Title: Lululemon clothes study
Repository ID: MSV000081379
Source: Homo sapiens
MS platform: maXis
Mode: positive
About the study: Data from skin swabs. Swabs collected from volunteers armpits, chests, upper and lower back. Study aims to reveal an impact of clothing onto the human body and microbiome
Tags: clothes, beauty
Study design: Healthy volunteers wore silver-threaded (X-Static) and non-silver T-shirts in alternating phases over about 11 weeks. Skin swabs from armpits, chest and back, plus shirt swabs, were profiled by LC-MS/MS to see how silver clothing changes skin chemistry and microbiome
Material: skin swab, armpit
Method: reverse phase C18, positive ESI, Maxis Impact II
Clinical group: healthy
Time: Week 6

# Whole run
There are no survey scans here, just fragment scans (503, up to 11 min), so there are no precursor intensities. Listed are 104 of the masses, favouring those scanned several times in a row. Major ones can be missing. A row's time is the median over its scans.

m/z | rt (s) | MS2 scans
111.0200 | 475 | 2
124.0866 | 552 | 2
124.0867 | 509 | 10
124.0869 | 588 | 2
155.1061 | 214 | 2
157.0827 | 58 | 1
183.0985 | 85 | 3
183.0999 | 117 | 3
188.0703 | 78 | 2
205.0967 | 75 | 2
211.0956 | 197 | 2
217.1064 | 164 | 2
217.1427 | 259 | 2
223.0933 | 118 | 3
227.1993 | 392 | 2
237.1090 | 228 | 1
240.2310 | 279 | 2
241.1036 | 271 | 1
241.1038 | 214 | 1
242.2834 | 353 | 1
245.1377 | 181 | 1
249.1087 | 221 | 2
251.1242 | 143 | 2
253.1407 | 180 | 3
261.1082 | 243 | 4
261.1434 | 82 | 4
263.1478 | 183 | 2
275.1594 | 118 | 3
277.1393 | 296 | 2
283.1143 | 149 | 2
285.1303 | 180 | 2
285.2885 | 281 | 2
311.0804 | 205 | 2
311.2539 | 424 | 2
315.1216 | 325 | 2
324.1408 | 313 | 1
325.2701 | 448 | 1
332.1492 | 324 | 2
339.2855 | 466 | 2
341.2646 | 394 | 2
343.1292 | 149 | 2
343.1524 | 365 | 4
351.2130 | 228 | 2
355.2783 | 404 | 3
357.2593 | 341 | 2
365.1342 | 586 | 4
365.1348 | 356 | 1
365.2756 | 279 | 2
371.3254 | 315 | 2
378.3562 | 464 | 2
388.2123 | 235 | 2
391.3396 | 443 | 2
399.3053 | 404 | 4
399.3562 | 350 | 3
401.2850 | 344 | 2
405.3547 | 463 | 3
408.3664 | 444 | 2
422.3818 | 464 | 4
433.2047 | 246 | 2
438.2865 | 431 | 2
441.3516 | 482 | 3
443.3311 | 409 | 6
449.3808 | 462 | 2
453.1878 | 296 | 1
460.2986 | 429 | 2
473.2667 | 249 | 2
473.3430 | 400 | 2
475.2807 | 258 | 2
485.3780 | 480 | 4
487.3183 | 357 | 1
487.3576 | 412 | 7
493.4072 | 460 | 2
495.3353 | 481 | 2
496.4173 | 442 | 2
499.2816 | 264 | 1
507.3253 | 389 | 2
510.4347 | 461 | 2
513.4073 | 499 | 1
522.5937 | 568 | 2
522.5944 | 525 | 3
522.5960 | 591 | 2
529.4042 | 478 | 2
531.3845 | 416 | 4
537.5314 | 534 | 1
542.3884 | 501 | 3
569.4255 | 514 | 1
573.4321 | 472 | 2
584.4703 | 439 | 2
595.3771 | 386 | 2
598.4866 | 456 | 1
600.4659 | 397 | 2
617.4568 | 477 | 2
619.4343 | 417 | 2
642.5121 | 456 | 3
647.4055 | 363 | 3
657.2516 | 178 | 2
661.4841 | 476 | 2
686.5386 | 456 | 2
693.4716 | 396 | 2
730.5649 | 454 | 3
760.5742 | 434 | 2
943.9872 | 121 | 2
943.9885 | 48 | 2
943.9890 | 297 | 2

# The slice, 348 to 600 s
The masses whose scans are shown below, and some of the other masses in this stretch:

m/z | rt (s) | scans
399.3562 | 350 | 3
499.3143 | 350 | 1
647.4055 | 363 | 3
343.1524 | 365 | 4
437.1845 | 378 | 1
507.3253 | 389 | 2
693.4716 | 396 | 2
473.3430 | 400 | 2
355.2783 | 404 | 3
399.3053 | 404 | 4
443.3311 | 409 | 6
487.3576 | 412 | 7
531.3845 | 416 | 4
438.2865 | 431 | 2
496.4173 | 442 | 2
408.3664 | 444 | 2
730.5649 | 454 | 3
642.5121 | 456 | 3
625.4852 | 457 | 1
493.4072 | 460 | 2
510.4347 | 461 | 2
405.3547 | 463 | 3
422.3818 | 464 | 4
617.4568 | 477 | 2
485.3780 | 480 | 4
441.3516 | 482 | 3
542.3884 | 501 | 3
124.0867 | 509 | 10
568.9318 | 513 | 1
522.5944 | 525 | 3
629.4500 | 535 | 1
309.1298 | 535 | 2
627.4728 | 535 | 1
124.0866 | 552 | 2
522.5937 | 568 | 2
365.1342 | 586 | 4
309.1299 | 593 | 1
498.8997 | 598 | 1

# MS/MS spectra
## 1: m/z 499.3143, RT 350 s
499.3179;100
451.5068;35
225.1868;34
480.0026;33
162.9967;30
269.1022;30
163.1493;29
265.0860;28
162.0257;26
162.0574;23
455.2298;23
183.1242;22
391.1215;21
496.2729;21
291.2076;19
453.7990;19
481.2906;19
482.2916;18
Losses from the precursor: NH3 to 482.2916. Low-mass fragments fit 163.1493 C12H19+.

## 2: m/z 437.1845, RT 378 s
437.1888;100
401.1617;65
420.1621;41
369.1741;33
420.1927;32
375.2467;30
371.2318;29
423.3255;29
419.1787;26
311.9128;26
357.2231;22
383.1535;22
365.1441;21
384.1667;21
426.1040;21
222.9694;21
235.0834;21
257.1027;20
Losses from the precursor: NH3 to 420.1621, 2 H2O to 401.1617, 3 H2O to 383.1535.

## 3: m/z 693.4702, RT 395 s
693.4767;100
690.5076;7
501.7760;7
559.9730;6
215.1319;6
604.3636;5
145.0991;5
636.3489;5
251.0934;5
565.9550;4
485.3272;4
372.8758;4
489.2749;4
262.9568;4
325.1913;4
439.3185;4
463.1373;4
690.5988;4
Tentative composition C34H70NaO12+. This ion alone may not settle the call.

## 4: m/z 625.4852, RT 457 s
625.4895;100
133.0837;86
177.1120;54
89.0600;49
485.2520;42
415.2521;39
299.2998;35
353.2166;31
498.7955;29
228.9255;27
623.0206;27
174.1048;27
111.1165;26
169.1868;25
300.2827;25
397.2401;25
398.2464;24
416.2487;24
Tentative composition C33H69O10+.

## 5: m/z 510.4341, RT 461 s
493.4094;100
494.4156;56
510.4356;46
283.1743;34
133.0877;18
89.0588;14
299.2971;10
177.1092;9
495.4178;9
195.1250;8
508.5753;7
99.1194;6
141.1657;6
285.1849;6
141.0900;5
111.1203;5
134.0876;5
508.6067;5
The ion is C27H60NO7+. This ion alone may not settle the call.
Peak assignments:
- 141.0900 C8H13O2+
- 141.1657 C10H21+
- 283.1743 C12H27O7+
- 493.4094 C27H57O7+ (loss of NH3)
- 510.4356 C27H60NO7+ precursor

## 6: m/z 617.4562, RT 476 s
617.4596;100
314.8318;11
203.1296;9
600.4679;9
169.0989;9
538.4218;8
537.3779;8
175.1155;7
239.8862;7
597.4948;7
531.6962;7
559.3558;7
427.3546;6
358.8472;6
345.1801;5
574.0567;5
Tentative composition C32H66NaO9+. This ion alone may not settle the call.

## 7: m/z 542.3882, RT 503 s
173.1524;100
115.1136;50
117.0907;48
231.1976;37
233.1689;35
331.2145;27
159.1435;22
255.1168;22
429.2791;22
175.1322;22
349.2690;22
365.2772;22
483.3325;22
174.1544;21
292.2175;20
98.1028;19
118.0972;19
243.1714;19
Low-mass fragments fit 118.0972 C4H12N3O+, 115.1136 C7H15O+.

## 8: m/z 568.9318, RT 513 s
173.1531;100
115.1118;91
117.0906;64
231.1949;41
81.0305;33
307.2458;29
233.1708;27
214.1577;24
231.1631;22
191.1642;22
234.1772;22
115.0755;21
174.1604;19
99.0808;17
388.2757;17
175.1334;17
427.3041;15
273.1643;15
Low-mass fragments fit 174.1604 C8H20N3O+.

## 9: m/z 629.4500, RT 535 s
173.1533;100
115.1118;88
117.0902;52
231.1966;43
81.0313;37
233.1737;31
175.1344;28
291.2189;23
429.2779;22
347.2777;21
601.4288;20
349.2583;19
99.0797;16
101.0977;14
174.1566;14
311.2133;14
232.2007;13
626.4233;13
Low-mass fragments fit 101.0977 C6H13O+.

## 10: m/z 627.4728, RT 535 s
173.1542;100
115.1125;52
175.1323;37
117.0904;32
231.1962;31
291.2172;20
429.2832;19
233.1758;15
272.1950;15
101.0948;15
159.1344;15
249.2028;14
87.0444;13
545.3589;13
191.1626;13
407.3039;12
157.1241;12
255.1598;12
Tentative composition C32H67O11+.
Peak assignments:
- 87.0444 C4H7O2+
- 101.0948 C6H13O+
- 115.1125 C7H15O+
- 117.0904 C6H13O2+
- 157.1241 C9H17O2+
- 173.1542 C10H21O2+
- 175.1323 C9H19O3+
- 191.1626 C10H23O3+
- 231.1962 C13H27O3+
- 233.1758 C12H25O4+
- 255.1598 C14H23O4+
- 291.2172 C15H31O5+
- 407.3039 C21H43O7+

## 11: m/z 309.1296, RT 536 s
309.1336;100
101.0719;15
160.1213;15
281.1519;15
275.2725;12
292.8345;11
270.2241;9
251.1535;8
The ion is C14H22NaO6+. This ion alone may not settle the call.

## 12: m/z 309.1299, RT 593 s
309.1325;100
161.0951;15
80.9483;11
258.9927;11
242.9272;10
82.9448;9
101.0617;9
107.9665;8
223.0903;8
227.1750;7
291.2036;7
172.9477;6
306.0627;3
Tentative composition C14H22NaO6+. This ion alone may not settle the call.

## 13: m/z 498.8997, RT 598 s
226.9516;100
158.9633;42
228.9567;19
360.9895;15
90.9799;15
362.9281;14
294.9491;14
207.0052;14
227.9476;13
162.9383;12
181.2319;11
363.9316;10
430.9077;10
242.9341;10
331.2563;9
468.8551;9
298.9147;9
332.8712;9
Likely salt cluster ion. This scan alone may not settle the call.

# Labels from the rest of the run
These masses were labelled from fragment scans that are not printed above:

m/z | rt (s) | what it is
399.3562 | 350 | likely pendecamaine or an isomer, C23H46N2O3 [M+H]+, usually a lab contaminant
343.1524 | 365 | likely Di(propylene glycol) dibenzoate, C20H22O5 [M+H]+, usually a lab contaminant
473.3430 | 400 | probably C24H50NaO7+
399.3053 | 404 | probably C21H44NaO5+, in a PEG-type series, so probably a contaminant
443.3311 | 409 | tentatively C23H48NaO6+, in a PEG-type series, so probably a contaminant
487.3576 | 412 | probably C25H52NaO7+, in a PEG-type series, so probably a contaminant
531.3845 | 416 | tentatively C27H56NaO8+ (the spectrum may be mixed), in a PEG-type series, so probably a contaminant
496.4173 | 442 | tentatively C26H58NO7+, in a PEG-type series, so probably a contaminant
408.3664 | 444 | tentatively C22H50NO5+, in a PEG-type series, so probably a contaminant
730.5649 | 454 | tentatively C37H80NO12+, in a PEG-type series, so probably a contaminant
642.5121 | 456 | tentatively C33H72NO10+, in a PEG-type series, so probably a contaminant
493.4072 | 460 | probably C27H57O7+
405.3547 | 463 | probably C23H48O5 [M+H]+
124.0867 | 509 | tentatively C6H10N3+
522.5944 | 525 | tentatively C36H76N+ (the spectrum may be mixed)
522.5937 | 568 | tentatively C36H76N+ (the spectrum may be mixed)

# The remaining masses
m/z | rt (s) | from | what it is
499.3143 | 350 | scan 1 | no label
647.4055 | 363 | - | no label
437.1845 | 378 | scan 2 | no label
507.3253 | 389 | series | probably an ethoxylated polymer, in a series with steps of C2H4O
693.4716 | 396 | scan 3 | tentatively C34H70NaO12+
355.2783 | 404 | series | probably an ethoxylated polymer, in a series with steps of C2H4O
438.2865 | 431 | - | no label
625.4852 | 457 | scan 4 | tentatively C33H69O10+
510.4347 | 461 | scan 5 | probably C27H60NO7+, in a PEG-type series, so probably a contaminant
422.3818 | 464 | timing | probably [M+NH4]+ of the molecule that gives 405.3547 (C23H48O5)
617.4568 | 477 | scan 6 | tentatively C32H66NaO9+, in a PEG-type series, so probably a contaminant
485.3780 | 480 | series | probably an ethoxylated polymer, in a series with steps of C2H4O
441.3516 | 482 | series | probably an ethoxylated polymer, in a series with steps of C2H4O
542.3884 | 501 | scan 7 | no label
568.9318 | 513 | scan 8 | no label
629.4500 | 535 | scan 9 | no label
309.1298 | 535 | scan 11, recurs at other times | probably C14H22NaO6+ (perhaps background, or a peak's tail)
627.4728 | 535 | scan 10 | tentatively C32H67O11+
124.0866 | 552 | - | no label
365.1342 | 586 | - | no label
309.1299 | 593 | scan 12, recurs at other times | tentatively C14H22NaO6+ (perhaps background, or a peak's tail)
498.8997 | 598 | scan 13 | probably a salt cluster ion

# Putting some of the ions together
- At 463 s, 2 masses probably come from one molecule, C23H48O5: 405.3547 [M+H]+ and 422.3818 [M+NH4]+.